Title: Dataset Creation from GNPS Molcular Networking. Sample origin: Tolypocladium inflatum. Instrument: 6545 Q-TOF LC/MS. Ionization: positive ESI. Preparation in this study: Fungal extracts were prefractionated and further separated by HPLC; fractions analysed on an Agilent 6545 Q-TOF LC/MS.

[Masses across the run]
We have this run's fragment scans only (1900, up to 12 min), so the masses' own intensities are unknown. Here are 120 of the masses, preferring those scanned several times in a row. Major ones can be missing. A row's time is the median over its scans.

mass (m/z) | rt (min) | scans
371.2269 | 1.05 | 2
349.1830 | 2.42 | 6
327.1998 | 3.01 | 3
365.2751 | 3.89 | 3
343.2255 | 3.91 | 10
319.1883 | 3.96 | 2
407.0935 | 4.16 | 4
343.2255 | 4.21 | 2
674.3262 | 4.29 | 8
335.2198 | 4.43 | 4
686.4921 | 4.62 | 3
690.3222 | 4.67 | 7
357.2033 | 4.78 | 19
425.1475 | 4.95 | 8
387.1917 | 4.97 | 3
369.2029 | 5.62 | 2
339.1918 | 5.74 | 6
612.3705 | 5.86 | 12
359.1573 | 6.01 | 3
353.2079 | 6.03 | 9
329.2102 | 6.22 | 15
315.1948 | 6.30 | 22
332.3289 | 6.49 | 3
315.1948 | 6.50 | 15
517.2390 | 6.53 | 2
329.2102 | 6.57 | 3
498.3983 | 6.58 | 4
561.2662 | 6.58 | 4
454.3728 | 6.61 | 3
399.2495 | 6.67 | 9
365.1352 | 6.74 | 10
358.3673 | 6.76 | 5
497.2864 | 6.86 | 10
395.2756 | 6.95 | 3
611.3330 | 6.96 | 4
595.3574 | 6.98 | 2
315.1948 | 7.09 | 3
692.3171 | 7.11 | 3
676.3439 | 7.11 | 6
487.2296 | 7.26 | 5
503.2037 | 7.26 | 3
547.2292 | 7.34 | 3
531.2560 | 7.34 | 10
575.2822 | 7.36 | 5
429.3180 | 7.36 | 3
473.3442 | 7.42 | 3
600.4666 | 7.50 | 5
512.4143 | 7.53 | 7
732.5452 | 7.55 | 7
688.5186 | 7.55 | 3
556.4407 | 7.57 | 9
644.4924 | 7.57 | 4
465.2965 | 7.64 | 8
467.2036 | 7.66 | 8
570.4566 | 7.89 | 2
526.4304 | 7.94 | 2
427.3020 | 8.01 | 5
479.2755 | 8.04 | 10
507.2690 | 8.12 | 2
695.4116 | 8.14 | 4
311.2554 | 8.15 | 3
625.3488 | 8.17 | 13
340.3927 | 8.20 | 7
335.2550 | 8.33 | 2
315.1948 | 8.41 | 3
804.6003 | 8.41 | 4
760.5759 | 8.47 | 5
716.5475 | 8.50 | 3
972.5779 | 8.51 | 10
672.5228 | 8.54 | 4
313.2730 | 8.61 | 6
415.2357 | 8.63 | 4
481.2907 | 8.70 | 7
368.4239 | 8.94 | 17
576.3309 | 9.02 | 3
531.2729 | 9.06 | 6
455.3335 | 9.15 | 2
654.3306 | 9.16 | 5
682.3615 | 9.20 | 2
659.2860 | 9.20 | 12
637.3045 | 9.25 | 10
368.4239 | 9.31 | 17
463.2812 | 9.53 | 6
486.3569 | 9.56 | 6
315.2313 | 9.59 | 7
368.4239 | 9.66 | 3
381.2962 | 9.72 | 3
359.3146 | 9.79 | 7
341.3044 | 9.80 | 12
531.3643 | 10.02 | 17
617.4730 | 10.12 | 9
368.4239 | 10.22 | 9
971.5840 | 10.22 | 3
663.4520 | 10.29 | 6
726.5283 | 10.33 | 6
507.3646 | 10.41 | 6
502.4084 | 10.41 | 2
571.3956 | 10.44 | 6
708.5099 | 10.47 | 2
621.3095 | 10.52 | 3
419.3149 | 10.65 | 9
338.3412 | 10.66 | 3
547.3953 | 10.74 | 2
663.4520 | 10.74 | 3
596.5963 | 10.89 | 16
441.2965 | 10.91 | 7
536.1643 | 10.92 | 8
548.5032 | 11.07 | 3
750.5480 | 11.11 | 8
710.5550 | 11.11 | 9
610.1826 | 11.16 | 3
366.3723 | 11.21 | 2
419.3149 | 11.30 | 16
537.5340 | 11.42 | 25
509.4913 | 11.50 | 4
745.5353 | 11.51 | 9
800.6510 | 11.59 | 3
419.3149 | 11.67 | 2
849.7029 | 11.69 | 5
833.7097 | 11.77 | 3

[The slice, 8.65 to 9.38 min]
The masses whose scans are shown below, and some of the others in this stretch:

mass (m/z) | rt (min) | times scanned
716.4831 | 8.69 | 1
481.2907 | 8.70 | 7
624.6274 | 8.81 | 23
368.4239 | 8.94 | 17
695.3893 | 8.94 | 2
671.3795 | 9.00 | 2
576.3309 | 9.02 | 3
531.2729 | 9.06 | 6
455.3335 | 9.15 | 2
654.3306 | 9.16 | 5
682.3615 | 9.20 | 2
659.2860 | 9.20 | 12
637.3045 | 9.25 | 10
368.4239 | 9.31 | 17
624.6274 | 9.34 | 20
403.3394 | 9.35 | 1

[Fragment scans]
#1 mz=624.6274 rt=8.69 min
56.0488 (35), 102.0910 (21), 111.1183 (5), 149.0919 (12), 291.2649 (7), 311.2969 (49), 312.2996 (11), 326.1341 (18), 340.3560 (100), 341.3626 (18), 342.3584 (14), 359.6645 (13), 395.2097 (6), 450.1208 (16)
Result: Best ion formula, uncertain: C40H82NO3+. Confidence 0.76.
Peak formulas, by exact mass: 340.3560: C22H46NO+ | 102.0910: C5H12NO+ | 56.0488: C3H6N+

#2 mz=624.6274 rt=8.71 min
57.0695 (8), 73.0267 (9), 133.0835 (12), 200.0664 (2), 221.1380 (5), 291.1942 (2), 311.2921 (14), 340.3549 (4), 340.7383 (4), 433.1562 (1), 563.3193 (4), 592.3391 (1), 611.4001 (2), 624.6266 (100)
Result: The ion is C40H82NO3+. A better scan would help confirm this.

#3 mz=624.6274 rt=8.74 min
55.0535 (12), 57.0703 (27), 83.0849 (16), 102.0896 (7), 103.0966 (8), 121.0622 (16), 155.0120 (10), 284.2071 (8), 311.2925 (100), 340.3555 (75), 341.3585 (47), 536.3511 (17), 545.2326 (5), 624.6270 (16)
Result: Ion C40H82NO3+, likely [M+H]+ of C40H81NO3; structure open. Confidence 0.70. Class: Fatty Acyls.
Peak formulas, by exact mass: 624.6270: C40H82NO3+ (precursor) | 340.3555: C22H46NO+ | 311.2925: C20H39O2+ | 83.0849: C6H11+ | 57.0703: C4H9+ | 55.0535: C4H7+
Structure candidates for C40H81NO3 [M+H]+, most likely first: 2-[2-hydroxyethyl(octadecyl)amino]ethyl octadecanoate, CCCCCCCCCCCCCCCCCCN(CCO)CCOC(=O)CCCCCCCCCCCCCCCCC 0.16 | something else 0.84

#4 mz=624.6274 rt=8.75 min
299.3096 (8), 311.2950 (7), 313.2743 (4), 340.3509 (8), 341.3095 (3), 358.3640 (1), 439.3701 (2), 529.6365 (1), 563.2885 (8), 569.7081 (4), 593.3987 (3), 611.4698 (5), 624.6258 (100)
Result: The ion is C40H82NO3+. A better scan would help confirm this.

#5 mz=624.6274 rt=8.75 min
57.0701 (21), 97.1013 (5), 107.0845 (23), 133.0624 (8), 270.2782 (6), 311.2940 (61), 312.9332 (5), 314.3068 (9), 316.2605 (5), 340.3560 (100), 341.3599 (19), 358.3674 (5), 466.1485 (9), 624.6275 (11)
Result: Ion C40H82NO3+, likely [M+H]+ of C40H81NO3; structure open. Confidence 0.71. Class: Fatty Acyls.
Peak formulas, by exact mass: 624.6275: C40H82NO3+ (precursor) | 358.3674: C22H48NO2+ | 340.3560: C22H46NO+ | 314.3068: C19H40NO2+ | 311.2940: C20H39O2+ | 270.2782: C17H36NO+ | 107.0845: C8H11+ | 97.1013: C7H13+ | 57.0701: C4H9+
Structure candidates for C40H81NO3 [M+H]+, most likely first: 2-[2-hydroxyethyl(octadecyl)amino]ethyl octadecanoate, CCCCCCCCCCCCCCCCCCN(CCO)CCOC(=O)CCCCCCCCCCCCCCCCC 0.16 | something else 0.84

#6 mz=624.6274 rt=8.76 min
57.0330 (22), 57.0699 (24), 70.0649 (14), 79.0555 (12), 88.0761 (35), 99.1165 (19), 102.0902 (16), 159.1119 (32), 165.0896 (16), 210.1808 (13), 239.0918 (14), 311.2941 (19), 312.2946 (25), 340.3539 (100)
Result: The ion is C40H82NO3+. A better scan would help confirm this.

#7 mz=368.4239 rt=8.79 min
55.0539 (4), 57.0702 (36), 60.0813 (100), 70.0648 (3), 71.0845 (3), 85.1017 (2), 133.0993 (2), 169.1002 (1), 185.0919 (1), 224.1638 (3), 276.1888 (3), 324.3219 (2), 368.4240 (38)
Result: [M]+ of C25H54N; probably docosyl(trimethyl)azanium, CCCCCCCCCCCCCCCCCCCCCC[N+](C)(C)C or a near isomer. Confidence 0.76. Class: Organonitrogen compounds.
Peak formulas, by exact mass: 368.4240: C25H54N+ (precursor) | 60.0813: C3H10N+ | 57.0702: C4H9+

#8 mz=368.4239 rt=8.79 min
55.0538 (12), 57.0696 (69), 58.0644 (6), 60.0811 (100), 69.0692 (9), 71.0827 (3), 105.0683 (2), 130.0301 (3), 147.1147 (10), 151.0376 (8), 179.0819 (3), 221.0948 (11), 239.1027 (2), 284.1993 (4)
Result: [M]+ of C25H54N; probably docosyl(trimethyl)azanium, CCCCCCCCCCCCCCCCCCCCCC[N+](C)(C)C or a near isomer. Confidence 0.75. Class: Organonitrogen compounds.
Peak formulas, by exact mass: 69.0692: C5H9+ | 60.0811: C3H10N+ | 58.0644: C3H8N+ | 57.0696: C4H9+ | 55.0538: C4H7+

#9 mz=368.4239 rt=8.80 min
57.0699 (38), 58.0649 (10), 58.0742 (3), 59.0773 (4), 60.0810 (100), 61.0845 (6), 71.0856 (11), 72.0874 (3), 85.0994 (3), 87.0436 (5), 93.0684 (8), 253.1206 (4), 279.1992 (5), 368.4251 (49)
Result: [M]+ of C25H54N; probably docosyl(trimethyl)azanium, CCCCCCCCCCCCCCCCCCCCCC[N+](C)(C)C or a near isomer. Confidence 0.76. Class: Organonitrogen compounds.
Peak formulas, by exact mass: 368.4251: C25H54N+ (precursor) | 71.0856: C5H11+ | 60.0810: C3H10N+ | 58.0649: C3H8N+ | 57.0699: C4H9+

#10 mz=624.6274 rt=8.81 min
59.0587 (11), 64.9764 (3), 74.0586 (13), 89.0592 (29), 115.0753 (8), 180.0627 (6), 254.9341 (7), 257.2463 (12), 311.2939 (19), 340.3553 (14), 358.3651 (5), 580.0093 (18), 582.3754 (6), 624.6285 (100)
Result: Best ion formula, uncertain: C40H82NO3+. Confidence 0.68.
Peak formulas, by exact mass: 624.6285: C40H82NO3+ (precursor) | 340.3553: C22H46NO+ | 311.2939: C20H39O2+ | 257.2463: C16H33O2+ | 115.0753: C6H11O2+
Structure candidates for C40H81NO3 [M+H]+, most likely first: 2-[2-hydroxyethyl(octadecyl)amino]ethyl octadecanoate, CCCCCCCCCCCCCCCCCCN(CCO)CCOC(=O)CCCCCCCCCCCCCCCCC 0.14 | something else 0.86

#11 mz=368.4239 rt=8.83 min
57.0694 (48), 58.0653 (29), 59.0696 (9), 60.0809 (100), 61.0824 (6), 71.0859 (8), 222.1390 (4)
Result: [M]+ of C25H54N; probably docosyl(trimethyl)azanium, CCCCCCCCCCCCCCCCCCCCCC[N+](C)(C)C or a near isomer. Confidence 0.77. Class: Organonitrogen compounds.
Peak formulas, by exact mass: 71.0859: C5H11+ | 60.0809: C3H10N+ | 58.0653: C3H8N+ | 57.0694: C4H9+

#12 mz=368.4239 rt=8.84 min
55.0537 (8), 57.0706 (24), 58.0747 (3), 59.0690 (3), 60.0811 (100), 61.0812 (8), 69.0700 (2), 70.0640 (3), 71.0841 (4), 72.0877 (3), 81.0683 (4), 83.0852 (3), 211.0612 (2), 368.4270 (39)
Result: [M]+ of C25H54N; probably docosyl(trimethyl)azanium, CCCCCCCCCCCCCCCCCCCCCC[N+](C)(C)C or a near isomer. Confidence 0.75. Class: Organonitrogen compounds.
Peak formulas, by exact mass: 368.4270: C25H54N+ (precursor) | 60.0811: C3H10N+ | 57.0706: C4H9+ | 55.0537: C4H7+

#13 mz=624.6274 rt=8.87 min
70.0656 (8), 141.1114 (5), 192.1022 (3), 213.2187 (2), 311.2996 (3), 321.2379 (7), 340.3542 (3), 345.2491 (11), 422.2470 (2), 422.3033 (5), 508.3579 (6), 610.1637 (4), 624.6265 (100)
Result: Best ion formula, uncertain: C40H82NO3+. A better scan would help confirm this.

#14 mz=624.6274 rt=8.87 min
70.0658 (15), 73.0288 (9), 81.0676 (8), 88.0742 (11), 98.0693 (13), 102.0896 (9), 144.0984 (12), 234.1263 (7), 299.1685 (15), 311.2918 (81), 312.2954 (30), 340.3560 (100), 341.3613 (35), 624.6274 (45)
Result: The ion is C40H82NO3+. A better scan would help confirm this.

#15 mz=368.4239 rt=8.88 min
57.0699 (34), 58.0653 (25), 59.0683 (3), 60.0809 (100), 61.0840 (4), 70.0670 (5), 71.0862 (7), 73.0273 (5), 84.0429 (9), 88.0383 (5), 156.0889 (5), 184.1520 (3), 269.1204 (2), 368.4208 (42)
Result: Tentatively docosyl(trimethyl)azanium, CCCCCCCCCCCCCCCCCCCCCC[N+](C)(C)C or a related isomer (C25H54N, [M]+). Confidence 0.63. Class: Organonitrogen compounds. A better scan would help confirm this.
Peak formulas, by exact mass: 368.4208: C25H54N+ (precursor) | 71.0862: C5H11+ | 60.0809: C3H10N+ | 58.0653: C3H8N+ | 57.0699: C4H9+

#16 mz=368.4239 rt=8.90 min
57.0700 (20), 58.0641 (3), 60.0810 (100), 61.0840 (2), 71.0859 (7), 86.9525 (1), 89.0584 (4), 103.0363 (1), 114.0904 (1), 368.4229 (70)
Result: [M]+ of C25H54N; probably docosyl(trimethyl)azanium, CCCCCCCCCCCCCCCCCCCCCC[N+](C)(C)C or a near isomer. Confidence 0.77. Class: Organonitrogen compounds.
Peak formulas, by exact mass: 368.4229: C25H54N+ (precursor) | 71.0859: C5H11+ | 60.0810: C3H10N+ | 57.0700: C4H9+

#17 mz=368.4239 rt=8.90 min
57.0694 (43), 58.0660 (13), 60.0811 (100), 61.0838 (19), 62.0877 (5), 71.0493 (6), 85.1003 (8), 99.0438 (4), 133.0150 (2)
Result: [M]+ of C25H54N; probably docosyl(trimethyl)azanium, CCCCCCCCCCCCCCCCCCCCCC[N+](C)(C)C or a near isomer. Confidence 0.76. Class: Organonitrogen compounds.
Peak formulas, by exact mass: 85.1003: C6H13+ | 60.0811: C3H10N+ | 58.0660: C3H8N+ | 57.0694: C4H9+

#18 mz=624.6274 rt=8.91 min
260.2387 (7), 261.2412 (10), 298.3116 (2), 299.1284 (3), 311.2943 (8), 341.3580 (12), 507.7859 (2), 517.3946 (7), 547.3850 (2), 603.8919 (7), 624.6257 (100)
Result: The ion is C40H82NO3+. A better scan would help confirm this.

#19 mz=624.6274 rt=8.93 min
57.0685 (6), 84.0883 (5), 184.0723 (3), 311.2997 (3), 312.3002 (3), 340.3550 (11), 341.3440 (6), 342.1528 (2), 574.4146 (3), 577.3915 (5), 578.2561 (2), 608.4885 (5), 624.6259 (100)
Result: The ion is C40H82NO3+. A better scan would help confirm this.

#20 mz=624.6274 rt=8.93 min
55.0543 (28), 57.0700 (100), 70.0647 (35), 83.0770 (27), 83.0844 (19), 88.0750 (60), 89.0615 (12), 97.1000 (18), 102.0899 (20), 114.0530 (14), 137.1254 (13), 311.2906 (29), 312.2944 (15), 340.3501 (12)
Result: Best ion formula, uncertain: C40H82NO3+. A better scan would help confirm this. Confidence 0.87.
Peak formulas, by exact mass: 88.0750: C4H10NO+ | 83.0844: C6H11+ | 70.0647: C4H8N+ | 57.0700: C4H9+ | 55.0543: C4H7+
Structure candidates for C40H81NO3 [M+H]+, most likely first: 2-[2-hydroxyethyl(octadecyl)amino]ethyl octadecanoate, CCCCCCCCCCCCCCCCCCN(CCO)CCOC(=O)CCCCCCCCCCCCCCCCC 0.13 | something else 0.87

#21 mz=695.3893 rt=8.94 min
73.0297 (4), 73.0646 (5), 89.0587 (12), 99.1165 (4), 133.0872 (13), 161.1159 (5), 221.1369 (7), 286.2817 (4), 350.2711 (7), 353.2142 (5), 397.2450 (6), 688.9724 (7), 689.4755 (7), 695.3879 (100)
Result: Fragments with one fitting formula: 99.1165 C7H15+, 89.0587 C4H9O2+.

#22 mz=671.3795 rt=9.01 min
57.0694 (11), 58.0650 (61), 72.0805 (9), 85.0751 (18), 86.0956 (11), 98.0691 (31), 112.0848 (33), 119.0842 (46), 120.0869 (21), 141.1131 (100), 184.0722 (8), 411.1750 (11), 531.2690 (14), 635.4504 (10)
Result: Fragments with one fitting formula: 86.0956 C5H12N+, 85.0751 C4H9N2+, 72.0805 C4H10N+, 58.0650 C3H8N+, 57.0694 C4H9+.

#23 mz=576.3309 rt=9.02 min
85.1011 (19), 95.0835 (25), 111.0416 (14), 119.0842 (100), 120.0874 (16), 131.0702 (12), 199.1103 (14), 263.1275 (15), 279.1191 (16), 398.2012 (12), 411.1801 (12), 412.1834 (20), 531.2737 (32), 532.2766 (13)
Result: Mass differences fit C2H7N to 531.2737. Fragments with one fitting formula: 85.1011 C6H13+.

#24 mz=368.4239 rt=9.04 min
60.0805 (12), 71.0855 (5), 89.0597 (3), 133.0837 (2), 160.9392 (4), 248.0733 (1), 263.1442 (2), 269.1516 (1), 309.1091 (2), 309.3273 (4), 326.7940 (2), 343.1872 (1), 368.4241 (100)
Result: The ion is C25H54N+. A better scan would help confirm this.

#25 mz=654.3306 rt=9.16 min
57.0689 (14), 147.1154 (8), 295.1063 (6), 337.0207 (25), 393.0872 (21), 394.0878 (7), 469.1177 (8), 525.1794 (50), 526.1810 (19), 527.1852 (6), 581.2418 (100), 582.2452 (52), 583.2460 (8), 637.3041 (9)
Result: Best ion formula, uncertain: C33H54NO8P2+. A better scan would help confirm this. Confidence 0.73.
Peak formulas, by exact mass: 637.3041: C33H51O8P2+ (loss of NH3) | 581.2418: C29H43O8P2+ (loss of C4H11N) | 525.1794: C25H35O8P2+ | 469.1177: C21H27O8P2+ | 393.0872: C15H23O8P2+ | 295.1063: C8H25O7P2+ | 57.0689: C4H9+
Structure candidates for C33H50O8P2 [M+NH4]+, most likely first: CC(C)(C)c1ccc(OP2(=O)OCC3(CO2)COP(=O)(Oc2ccc(C(C)(C)C)cc2C(C)(C)C)OC3)c(C(C)(C)C)c1 0.26 | something else 0.74

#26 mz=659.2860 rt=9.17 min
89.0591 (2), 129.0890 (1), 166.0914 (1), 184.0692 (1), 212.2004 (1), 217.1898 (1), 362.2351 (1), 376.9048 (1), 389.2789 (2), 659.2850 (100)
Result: Best ion formula, uncertain: C33H50NaO8P2+. Another ion of the same compound would help confirm this. Confidence 0.73.

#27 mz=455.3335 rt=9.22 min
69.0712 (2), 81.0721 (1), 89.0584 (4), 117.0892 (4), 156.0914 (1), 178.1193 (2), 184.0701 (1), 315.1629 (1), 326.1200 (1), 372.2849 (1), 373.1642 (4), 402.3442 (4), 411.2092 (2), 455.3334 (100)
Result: Best ion formula, uncertain: C24H48NaO6+. A better scan would help confirm this.

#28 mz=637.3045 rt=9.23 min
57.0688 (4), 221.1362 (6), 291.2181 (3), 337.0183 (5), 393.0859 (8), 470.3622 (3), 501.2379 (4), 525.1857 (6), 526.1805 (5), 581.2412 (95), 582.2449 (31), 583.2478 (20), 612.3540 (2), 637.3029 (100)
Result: Ion C33H51O8P2+, likely [M+H]+ of C33H50O8P2; structure open. A better scan would help confirm this. Confidence 0.74.
Peak formulas, by exact mass: 637.3029: C33H51O8P2+ (precursor) | 581.2412: C29H43O8P2+ (loss of C4H8) | 393.0859: C15H23O8P2+
Structure candidates for C33H50O8P2 [M+H]+, most likely first: CC(C)(C)c1ccc(OP2(=O)OCC3(CO2)COP(=O)(Oc2ccc(C(C)(C)C)cc2C(C)(C)C)OC3)c(C(C)(C)C)c1 0.35 | something else 0.65

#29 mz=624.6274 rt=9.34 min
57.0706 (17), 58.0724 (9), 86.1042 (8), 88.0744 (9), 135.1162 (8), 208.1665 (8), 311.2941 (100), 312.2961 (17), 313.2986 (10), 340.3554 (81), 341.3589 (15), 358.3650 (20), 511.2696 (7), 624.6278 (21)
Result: Best ion formula, uncertain: C40H82NO3+. A better scan would help confirm this. Confidence 0.86.
Peak formulas, by exact mass: 624.6278: C40H82NO3+ (precursor) | 340.3554: C22H46NO+ | 311.2941: C20H39O2+ | 135.1162: C10H15+ | 57.0706: C4H9+

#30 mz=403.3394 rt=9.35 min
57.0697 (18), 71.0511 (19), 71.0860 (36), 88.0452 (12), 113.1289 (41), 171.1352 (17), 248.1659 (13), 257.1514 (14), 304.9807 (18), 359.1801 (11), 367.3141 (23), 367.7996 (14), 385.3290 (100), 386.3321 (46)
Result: Mass differences fit H2O to 385.3290. Fragments with one fitting formula: 71.0860 C5H11+, 57.0697 C4H9+.

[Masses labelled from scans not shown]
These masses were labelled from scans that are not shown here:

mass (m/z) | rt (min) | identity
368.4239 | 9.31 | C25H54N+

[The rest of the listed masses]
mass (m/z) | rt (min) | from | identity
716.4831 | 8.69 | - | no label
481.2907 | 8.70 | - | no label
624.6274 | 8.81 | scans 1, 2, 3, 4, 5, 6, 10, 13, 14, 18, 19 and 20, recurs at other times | probably C40H81NO3 [M+H]+ (perhaps background, or a peak's tail)
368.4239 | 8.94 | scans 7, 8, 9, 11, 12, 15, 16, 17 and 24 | likely docosyl(trimethyl)azanium or an isomer, C25H54N [M]+, usually a lab contaminant
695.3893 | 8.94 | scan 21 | no label
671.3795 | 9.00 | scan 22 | no label
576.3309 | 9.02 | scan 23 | no label
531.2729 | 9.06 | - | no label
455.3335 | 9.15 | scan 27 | tentatively C24H48NaO6+
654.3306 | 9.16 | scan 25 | tentatively C33H54NO8P2+
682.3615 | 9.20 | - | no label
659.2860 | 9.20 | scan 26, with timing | probably [M+Na]+ of the molecule that gives 637.3045 (C33H50O8P2)
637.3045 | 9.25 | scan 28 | probably C33H50O8P2 [M+H]+
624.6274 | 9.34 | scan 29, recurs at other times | tentatively C40H82NO3+ (perhaps background, or a peak's tail)
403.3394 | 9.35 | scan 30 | no label

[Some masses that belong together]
- At 9.25 min, 2 masses probably come from one molecule, C33H50O8P2: 637.3045 [M+H]+ and 659.2860 [M+Na]+.